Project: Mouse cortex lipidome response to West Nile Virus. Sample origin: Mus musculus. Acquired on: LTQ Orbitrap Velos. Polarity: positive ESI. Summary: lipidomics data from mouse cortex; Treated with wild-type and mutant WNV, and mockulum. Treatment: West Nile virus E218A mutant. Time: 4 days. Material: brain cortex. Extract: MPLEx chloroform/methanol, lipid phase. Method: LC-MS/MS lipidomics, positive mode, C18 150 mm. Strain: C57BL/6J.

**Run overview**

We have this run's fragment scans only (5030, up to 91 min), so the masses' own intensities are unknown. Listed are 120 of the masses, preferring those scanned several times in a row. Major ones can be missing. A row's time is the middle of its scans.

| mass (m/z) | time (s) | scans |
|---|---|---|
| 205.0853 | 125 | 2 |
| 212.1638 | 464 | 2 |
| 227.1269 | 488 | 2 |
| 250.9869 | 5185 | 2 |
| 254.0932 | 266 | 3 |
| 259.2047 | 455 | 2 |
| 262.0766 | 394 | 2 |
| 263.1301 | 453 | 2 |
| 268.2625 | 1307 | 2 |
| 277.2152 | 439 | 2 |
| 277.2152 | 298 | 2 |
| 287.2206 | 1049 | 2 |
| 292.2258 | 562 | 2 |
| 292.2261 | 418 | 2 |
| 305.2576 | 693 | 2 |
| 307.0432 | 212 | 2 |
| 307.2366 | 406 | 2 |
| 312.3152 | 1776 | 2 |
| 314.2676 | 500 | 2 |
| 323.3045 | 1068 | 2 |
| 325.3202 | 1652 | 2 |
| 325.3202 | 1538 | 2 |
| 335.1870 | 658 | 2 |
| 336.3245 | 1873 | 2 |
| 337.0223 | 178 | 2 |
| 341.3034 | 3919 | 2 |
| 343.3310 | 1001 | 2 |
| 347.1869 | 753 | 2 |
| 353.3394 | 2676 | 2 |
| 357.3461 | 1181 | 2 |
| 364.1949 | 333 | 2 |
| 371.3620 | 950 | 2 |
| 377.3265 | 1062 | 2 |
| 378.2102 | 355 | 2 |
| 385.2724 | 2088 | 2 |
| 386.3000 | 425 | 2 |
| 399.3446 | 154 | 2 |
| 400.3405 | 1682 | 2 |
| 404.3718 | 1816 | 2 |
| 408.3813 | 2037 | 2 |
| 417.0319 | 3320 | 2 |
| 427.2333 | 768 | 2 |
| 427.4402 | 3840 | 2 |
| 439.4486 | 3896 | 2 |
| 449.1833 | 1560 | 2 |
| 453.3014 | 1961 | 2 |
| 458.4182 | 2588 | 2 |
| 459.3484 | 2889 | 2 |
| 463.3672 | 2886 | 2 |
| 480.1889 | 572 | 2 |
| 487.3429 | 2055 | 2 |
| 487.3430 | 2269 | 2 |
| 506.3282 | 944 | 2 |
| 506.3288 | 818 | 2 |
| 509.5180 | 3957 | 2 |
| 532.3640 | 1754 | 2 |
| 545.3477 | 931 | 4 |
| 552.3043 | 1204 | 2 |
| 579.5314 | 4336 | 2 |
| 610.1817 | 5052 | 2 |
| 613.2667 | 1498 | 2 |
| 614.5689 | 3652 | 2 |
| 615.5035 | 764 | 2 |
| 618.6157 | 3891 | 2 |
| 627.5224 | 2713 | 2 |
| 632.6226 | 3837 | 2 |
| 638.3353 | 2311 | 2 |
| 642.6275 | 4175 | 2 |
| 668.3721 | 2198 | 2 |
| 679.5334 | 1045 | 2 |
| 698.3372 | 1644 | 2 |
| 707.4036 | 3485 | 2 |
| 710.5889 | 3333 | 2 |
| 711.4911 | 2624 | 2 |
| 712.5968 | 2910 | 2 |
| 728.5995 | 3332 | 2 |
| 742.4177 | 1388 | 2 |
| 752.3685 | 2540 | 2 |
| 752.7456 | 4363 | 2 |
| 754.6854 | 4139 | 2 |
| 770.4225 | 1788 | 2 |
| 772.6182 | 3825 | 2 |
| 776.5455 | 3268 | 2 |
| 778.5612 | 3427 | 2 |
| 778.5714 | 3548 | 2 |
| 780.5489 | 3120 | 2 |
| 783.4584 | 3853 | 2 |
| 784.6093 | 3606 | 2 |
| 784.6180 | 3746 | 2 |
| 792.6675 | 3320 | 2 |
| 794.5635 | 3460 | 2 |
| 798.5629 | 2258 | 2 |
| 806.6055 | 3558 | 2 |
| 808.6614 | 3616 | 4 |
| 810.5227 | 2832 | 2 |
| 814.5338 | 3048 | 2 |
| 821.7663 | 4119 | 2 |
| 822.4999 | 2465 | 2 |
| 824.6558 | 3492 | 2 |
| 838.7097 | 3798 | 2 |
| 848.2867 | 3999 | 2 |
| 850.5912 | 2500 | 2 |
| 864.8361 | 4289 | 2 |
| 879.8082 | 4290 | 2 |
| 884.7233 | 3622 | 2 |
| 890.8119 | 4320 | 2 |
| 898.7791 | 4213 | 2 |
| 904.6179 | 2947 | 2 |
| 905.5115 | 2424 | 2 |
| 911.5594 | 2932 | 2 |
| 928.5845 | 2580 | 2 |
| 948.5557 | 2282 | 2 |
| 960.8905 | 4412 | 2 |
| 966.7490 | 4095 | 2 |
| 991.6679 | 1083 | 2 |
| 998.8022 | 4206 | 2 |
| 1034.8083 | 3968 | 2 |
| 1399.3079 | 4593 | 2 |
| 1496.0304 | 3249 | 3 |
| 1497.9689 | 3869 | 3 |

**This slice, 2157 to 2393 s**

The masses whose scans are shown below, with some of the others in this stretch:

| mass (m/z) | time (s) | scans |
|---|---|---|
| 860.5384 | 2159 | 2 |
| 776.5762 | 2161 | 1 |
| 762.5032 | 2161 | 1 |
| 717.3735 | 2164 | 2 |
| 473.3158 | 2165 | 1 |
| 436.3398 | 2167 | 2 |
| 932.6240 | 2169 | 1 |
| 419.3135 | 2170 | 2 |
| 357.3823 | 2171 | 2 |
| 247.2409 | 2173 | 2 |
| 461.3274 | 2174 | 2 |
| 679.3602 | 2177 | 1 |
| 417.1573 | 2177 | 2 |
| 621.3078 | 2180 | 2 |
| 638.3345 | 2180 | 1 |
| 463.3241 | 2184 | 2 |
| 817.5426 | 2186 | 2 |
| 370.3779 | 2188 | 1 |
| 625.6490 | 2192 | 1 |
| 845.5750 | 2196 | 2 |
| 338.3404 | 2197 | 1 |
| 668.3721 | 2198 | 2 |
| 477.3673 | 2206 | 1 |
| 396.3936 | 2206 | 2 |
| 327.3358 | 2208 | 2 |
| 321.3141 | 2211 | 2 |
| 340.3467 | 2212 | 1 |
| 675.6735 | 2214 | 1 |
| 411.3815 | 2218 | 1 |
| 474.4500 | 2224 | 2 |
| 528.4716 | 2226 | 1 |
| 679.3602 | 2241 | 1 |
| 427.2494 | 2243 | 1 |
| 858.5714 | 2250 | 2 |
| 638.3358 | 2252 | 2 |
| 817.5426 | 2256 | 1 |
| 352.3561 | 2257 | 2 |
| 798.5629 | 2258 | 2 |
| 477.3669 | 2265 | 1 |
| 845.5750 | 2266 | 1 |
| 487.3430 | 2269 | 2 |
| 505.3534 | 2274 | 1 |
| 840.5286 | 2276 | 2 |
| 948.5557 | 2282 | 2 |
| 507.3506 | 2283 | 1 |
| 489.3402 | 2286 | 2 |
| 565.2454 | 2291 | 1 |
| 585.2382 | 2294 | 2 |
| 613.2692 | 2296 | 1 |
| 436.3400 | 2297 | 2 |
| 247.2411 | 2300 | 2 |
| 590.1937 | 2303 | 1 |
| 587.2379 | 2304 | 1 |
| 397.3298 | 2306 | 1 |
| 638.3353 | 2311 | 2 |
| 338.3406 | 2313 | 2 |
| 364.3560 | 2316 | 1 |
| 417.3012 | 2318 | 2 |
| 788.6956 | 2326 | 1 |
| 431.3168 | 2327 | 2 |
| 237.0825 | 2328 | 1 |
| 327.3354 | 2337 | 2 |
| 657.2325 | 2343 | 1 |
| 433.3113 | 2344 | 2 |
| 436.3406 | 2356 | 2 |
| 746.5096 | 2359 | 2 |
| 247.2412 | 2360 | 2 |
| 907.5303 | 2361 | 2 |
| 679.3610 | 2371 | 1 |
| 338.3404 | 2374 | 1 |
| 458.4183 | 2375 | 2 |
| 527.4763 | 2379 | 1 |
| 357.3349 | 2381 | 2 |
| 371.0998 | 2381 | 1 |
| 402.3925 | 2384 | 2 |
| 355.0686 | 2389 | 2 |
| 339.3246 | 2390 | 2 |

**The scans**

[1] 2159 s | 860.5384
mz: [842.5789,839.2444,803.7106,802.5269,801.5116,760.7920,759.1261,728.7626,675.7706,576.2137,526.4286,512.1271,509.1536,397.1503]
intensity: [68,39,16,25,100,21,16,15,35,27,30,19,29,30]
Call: Best ion formula, uncertain: C48H79NO10P+. Another ion of the same compound would help confirm this.

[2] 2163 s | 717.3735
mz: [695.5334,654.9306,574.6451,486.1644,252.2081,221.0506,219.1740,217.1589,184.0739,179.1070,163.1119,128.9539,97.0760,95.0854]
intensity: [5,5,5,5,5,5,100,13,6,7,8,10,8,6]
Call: Small ions: 163.1119 C11H15O+, 97.0760 C5H9N2+, 95.0854 C7H11+. No confident formula. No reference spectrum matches.

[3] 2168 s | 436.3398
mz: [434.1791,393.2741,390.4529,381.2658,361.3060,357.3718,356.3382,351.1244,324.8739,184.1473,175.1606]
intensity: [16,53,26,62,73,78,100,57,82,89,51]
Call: Best ion formula, uncertain: C26H46NO4+. Some main peaks are unassigned, so the spectrum may be mixed.

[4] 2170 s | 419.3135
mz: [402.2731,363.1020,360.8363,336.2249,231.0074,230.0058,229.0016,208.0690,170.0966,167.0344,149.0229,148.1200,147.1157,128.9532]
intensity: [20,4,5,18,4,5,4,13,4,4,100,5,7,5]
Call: Best ion formula, uncertain: C26H43O4+. This scan alone may not settle the call. Estimated probability 0.88.
Annotated peaks: 147.1157: C11H15+; 149.0229: C8H5O3+

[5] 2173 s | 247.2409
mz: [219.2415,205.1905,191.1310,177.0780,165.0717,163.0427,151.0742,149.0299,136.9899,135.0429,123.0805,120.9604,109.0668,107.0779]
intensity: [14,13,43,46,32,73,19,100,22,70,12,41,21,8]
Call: Ion formula C18H31+; adduct and structure open. This scan alone may not settle the call. Some main peaks are unassigned, so the spectrum may be mixed.

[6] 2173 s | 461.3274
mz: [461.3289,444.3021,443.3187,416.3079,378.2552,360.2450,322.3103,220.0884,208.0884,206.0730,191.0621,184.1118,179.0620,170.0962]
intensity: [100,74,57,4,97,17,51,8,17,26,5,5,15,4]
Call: Mass differences fit NH3 to 444.3021, H2O to 443.3187. Candidate ion formulas, none certain: C28H46ClN2O+, score 0.58. The first would be C28H45ClN2O as [M+H]+. If C28H46ClN2O+: assigned product ions: 444.3021 C28H43ClNO+, 443.3187 C28H44ClN2+, 416.3079 C27H43ClN+, 378.2552 C23H37ClNO+, 360.2450 C23H35ClN+, 322.3103 C21H40NO+, 220.0884 C13H15ClN+, 208.0884 C12H15ClN+, 206.0730 C12H13ClN+, 191.0621 C12H12Cl+, 184.1118 C13H14N+, 179.0620 C11H12Cl+, 170.0962 C12H12N+. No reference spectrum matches.

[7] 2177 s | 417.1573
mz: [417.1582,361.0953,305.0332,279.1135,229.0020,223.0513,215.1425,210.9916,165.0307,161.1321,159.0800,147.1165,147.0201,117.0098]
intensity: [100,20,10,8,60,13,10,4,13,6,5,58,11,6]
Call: Likely formula C19H30O6P2 ([M+H]+, ion C19H31O6P2+). Estimated probability 0.81.
Structure candidates for C19H30O6P2 [M+H]+, most likely first: 0.50 CC(C)(C)c1ccc(OP2OCC3(COP(O)OC3)CO2)c(C(C)(C)C)c1; 0.50 not listed
Annotated peaks: 147.0201: C5H8O3P+; 147.1165: C11H15+; 159.0800: C11H11O+; 161.1321: C12H17+; 210.9916: C5H9O5P2+; 215.1425: C15H19O+; 223.0513: C11H12O3P+ (loss of C8H19O3P); 229.0020: C5H11O6P2+ (loss of C14H20); 279.1135: C15H20O3P+ (loss of C4H11O3P); 305.0332: C11H15O6P2+ (loss of C8H16); 361.0953: C15H23O6P2+ (loss of C4H8); 417.1582: C19H31O6P2+ precursor

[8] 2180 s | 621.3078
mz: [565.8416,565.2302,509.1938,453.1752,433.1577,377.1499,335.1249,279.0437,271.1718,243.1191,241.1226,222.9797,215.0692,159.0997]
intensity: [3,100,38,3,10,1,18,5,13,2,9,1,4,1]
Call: Ion formula C33H51O7P2+; adduct and structure open. This scan alone may not settle the call. Some main peaks are unassigned, so the spectrum may be mixed.

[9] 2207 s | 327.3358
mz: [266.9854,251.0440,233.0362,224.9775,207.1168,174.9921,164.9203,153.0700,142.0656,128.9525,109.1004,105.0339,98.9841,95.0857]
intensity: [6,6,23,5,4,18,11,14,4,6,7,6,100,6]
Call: Small ions: 109.1004 C8H13+, 95.0857 C7H11+. No confident formula. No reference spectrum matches.

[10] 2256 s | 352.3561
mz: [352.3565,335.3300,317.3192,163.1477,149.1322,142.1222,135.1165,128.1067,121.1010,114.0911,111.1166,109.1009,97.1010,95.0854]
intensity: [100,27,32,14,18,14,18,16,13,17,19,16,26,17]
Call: A weak lead: FA 23:1 amide, C23H45NO, [M+H]+. Estimated probability 0.52.
Annotated peaks: 95.0854: C7H11+; 97.1010: C7H13+; 109.1009: C8H13+; 111.1166: C8H15+; 114.0911: C6H12NO+; 121.1010: C9H13+; 128.1067: C7H14NO+; 135.1165: C10H15+; 142.1222: C8H16NO+; 149.1322: C11H17+; 163.1477: C12H19+; 317.3192: C23H41+ (loss of H2O + NH3); 335.3300: C23H43O+ (loss of NH3); 352.3565: C23H46NO+ precursor

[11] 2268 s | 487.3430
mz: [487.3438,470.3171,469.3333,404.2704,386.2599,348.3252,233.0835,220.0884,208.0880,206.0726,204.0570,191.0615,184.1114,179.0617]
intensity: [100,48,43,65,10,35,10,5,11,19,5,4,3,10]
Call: Mass differences fit NH3 to 470.3171, H2O to 469.3333. Candidate ion formulas, none certain: C30H48ClN2O+, score 0.53. The first would be C30H47ClN2O as [M+H]+. If C30H48ClN2O+: peaks explained: 470.3171 C30H45ClNO+, 469.3333 C30H46ClN2+, 404.2704 C25H39ClNO+, 386.2599 C25H37ClN+, 348.3252 C23H42NO+, 233.0835 C13H14ClN2+, 220.0884 C13H15ClN+, 208.0880 C12H15ClN+, 206.0726 C12H13ClN+, 204.0570 C12H11ClN+, 191.0615 C12H12Cl+, 184.1114 C13H14N+, 179.0617 C11H12Cl+. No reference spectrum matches.

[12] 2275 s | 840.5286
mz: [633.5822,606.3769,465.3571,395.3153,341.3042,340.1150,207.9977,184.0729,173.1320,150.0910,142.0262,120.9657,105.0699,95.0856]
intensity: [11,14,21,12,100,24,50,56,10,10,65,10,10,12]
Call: Small ions: 173.1320 C13H17+, 150.0910 C9H12NO+, 105.0699 C8H9+, 95.0856 C7H11+. No confident formula. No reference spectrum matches.

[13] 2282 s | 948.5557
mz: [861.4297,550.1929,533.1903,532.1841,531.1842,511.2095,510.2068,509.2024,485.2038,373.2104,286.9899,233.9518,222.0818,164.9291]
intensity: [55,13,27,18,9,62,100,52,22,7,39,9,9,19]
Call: Best ion formula, uncertain: C51H83NO13P+. Another ion of the same compound would help confirm this. Estimated probability 0.64.
Annotated peaks: 532.1841: C27H33O9P+•; 533.1903: C27H34O9P+

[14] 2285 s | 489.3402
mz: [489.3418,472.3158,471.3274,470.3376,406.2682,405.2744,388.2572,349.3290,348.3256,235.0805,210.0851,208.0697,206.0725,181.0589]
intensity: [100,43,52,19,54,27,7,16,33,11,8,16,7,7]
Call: Mass differences fit NH3 to 472.3158. No confident formula. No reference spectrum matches.

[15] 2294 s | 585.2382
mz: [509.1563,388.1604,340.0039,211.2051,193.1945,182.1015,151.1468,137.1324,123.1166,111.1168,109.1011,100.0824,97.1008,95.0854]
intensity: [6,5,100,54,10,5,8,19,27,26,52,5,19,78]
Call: Small ions: 137.1324 C10H17+, 123.1166 C9H15+, 111.1168 C8H15+, 109.1011 C8H13+, 97.1008 C7H13+, 95.0854 C7H11+. Candidate ion formulas, none certain: C25H37N4O12+, score 0.10. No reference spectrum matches.

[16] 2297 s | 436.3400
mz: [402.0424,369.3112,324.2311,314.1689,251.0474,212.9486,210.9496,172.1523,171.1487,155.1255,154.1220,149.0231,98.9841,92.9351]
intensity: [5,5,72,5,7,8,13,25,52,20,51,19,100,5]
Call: Best ion formula, uncertain: C26H46NO4+. This scan alone may not settle the call.

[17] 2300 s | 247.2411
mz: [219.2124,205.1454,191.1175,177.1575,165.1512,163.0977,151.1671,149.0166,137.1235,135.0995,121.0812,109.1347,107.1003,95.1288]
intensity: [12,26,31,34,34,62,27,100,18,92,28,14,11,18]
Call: Ion formula C18H31+; adduct and structure open. This scan alone may not settle the call. Some main peaks are unassigned, so the spectrum may be mixed.

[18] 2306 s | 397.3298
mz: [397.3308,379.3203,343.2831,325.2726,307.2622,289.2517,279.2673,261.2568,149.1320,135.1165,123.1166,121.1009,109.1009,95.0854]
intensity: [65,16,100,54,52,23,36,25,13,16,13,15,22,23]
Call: Ion formula C24H45O4+; adduct and structure open. Estimated probability 0.95.
Structure candidates for C24H44O4 [M+H]+, most likely first: 0.11 1,6-dioxacyclohexacosane-7,26-dione, O=C1CCCCCCCCCCCCCCCCCCC(=O)OCCCCO1; 0.89 not listed
Annotated peaks: 95.0854: C7H11+; 109.1009: C8H13+; 121.1009: C9H13+; 123.1166: C9H15+; 135.1165: C10H15+; 149.1320: C11H17+; 261.2568: C19H33+ (loss of C5H12O4); 279.2673: C19H35O+ (loss of C5H10O3); 307.2622: C20H35O2+ (loss of C4H10O2); 325.2726: C20H37O3+ (loss of C4H8O); 343.2831: C20H39O4+ (loss of C4H6); 379.3203: C24H43O3+ (loss of H2O); 397.3308: C24H45O4+ precursor

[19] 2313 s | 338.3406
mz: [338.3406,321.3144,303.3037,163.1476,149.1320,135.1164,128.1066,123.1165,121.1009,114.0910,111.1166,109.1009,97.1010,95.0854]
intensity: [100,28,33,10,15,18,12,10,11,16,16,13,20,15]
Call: [M+H]+ of FA 22:1 amide, C22H43NO. Estimated probability 0.98.
Annotated peaks: 95.0854: C7H11+; 97.1010: C7H13+; 109.1009: C8H13+; 111.1166: C8H15+; 114.0910: C6H12NO+; 121.1009: C9H13+; 123.1165: C9H15+; 128.1066: C7H14NO+; 135.1164: C10H15+; 149.1320: C11H17+; 163.1476: C12H19+; 303.3037: C22H39+ (loss of H2O + NH3); 321.3144: C22H41O+ (loss of NH3); 338.3406: C22H44NO+ precursor

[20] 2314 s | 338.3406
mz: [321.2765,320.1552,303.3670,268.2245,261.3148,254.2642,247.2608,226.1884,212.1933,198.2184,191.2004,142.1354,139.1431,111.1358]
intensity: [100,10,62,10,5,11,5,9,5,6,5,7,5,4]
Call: Ion formula C22H44NO+; adduct and structure open. This scan alone may not settle the call. Some main peaks are unassigned, so the spectrum may be mixed.

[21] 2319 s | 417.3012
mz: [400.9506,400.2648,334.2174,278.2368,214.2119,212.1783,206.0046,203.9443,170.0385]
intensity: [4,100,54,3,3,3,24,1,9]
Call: Candidate ion formulas, none certain: C23H45O4S+, score 0.10. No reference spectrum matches.

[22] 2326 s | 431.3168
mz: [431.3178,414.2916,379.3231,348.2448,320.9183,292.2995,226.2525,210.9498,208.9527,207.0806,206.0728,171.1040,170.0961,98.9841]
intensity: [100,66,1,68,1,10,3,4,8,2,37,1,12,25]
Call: Mass differences fit NH3 to 414.2916. Small ions: 170.0961 C12H12N+. Candidate ion formulas, none certain: C27H44ClN2+, score 0.32. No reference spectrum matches.

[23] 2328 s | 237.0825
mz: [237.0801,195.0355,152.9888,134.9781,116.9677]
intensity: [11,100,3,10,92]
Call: Reads as inorganic or metal-containing ion. Estimated probability 0.93.

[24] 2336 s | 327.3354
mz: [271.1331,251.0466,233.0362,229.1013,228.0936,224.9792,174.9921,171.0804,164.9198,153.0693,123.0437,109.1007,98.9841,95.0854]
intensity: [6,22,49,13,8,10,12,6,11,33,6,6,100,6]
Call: Small ions: 123.0437 C7H7O2+, 109.1007 C8H13+, 95.0854 C7H11+. No confident formula. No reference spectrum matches.

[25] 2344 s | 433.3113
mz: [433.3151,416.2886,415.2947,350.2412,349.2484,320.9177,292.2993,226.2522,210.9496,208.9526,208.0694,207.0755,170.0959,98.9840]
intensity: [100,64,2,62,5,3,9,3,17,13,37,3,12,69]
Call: Small ions: 170.0959 C12H12N+. Candidate ion formulas, none certain: C22H42N4NaO3+, score 0.17. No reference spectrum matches.

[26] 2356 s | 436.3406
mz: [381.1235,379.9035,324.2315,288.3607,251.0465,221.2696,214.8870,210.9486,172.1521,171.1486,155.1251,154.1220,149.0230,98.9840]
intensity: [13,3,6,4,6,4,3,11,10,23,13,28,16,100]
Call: Best ion formula, uncertain: C26H46NO4+. This scan alone may not settle the call. Some main peaks are unassigned, so the spectrum may be mixed.

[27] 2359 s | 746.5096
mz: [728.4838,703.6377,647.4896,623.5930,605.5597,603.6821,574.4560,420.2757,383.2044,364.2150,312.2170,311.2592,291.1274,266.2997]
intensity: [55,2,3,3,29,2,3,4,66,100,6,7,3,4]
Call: Best ion formula, uncertain: C43H73NO7P+. This scan alone may not settle the call.

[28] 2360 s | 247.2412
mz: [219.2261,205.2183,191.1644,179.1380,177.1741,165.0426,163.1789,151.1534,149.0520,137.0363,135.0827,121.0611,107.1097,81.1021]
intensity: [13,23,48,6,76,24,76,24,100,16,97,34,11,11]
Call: Ion formula C18H31+; adduct and structure open. This scan alone may not settle the call. Some main peaks are unassigned, so the spectrum may be mixed.

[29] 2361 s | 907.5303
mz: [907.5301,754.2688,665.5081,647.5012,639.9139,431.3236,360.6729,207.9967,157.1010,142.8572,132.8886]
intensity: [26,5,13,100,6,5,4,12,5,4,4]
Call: Likely formula C49H79O13P ([M+H]+, ion C49H80O13P+). Estimated probability 0.72.
Annotated peaks: 157.1010: C12H13+; 907.5301: C49H80O13P+ precursor

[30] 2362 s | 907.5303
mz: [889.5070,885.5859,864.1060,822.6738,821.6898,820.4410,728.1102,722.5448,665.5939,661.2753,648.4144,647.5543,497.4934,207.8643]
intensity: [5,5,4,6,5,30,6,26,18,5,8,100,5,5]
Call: Best ion formula, uncertain: C49H80O13P+. This scan alone may not settle the call. Estimated probability 0.72.
Annotated peaks: 497.4934: C32H65O3+; 722.5448: C46H74O6+•

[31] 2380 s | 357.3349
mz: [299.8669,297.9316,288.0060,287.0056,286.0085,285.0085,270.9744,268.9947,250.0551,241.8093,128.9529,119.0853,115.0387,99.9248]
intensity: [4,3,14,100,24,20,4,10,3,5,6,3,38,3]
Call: Best ion formula, uncertain: C22H45O3+. Another ion of the same compound would help confirm this. Some main peaks are unassigned, so the spectrum may be mixed.

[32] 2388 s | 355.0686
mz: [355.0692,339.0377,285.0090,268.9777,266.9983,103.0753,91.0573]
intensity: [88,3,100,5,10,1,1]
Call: Reads as siloxane background ion. Estimated probability 0.95.

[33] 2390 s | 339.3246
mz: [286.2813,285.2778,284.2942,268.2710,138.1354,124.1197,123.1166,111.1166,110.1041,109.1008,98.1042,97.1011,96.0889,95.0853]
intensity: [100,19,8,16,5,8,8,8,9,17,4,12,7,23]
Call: Ion formula C22H43O2+; adduct and structure open. This scan alone may not settle the call. Some main peaks are unassigned, so the spectrum may be mixed.

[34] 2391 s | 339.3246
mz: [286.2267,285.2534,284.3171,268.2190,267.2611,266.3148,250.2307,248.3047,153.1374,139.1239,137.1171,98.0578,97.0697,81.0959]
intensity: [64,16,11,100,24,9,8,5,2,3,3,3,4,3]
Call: Best ion formula, uncertain: C22H43O2+. This scan alone may not settle the call. Some main peaks are unassigned, so the spectrum may be mixed.

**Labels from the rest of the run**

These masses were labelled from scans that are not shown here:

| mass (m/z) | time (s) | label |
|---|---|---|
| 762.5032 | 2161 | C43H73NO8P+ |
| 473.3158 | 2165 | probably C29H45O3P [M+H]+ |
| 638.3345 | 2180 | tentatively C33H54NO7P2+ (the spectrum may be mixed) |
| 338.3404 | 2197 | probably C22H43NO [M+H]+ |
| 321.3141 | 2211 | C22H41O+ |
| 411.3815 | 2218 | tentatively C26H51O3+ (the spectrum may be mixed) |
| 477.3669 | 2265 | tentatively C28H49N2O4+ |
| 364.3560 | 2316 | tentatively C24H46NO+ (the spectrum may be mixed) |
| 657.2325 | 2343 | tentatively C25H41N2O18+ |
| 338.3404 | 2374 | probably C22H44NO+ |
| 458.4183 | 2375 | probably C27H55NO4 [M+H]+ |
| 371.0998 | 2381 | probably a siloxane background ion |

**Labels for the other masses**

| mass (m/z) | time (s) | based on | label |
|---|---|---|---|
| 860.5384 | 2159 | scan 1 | tentatively C48H79NO10P+ |
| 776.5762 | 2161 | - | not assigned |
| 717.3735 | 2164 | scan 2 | not assigned |
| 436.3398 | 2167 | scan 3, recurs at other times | tentatively C26H46NO4+ (the spectrum may be mixed) (perhaps background, or a peak's tail) |
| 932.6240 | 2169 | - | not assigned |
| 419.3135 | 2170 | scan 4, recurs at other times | tentatively C26H43O4+ (perhaps background, or a peak's tail) |
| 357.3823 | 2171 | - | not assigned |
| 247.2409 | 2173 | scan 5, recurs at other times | probably C18H31+ (the spectrum may be mixed) (perhaps background, or a peak's tail) |
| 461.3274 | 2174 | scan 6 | not assigned |
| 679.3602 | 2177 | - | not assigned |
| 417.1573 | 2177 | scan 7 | probably C19H30O6P2 [M+H]+ |
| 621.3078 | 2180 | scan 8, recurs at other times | probably C33H51O7P2+ (the spectrum may be mixed) (perhaps background, or a peak's tail) |
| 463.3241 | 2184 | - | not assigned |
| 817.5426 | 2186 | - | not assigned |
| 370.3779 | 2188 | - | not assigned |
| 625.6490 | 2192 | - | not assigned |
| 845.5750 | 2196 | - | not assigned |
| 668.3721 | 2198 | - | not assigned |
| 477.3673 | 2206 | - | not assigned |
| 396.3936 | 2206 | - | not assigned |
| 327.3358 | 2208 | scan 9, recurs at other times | not assigned (perhaps background, or a peak's tail) |
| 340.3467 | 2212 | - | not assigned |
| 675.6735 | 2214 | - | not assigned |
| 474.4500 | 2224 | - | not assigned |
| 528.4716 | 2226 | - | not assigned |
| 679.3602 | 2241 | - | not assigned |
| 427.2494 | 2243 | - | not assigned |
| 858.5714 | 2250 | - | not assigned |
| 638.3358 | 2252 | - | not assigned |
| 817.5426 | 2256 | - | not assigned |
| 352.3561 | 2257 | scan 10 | tentatively FA 23:1 amide, C23H45NO [M+H]+, usually a lab contaminant |
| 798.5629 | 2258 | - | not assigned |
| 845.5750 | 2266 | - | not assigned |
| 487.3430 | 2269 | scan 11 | not assigned |
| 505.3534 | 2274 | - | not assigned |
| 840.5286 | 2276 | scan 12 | not assigned |
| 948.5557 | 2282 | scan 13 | tentatively C51H83NO13P+ |
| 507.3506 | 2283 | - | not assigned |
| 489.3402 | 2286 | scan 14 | not assigned |
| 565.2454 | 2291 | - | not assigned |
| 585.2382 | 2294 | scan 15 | not assigned |
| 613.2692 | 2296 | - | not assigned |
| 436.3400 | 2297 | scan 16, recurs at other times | tentatively C26H46NO4+ (perhaps background, or a peak's tail) |
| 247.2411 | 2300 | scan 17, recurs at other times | probably C18H31+ (the spectrum may be mixed) (perhaps background, or a peak's tail) |
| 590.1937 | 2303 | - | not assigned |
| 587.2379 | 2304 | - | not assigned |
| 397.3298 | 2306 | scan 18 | C24H45O4+ |
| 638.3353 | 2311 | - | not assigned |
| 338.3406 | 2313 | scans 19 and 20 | FA 22:1 amide, C22H43NO [M+H]+, usually a lab contaminant |
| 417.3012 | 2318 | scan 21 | not assigned |
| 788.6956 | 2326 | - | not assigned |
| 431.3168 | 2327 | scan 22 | not assigned |
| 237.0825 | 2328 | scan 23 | probably an inorganic or metal-containing ion |
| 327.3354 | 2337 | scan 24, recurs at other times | not assigned (perhaps background, or a peak's tail) |
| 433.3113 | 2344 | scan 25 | not assigned |
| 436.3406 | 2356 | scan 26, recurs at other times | tentatively C26H46NO4+ (the spectrum may be mixed) (perhaps background, or a peak's tail) |
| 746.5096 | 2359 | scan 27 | tentatively C43H73NO7P+ |
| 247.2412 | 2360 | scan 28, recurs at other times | probably C18H31+ (the spectrum may be mixed) (perhaps background, or a peak's tail) |
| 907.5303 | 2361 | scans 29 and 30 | probably C49H79O13P [M+H]+ |
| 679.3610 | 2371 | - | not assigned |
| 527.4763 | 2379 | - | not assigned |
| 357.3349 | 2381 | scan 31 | tentatively C22H45O3+ (the spectrum may be mixed) |
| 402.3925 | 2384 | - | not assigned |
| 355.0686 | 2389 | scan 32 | probably a siloxane background ion |
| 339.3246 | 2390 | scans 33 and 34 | probably C22H43O2+ (the spectrum may be mixed) |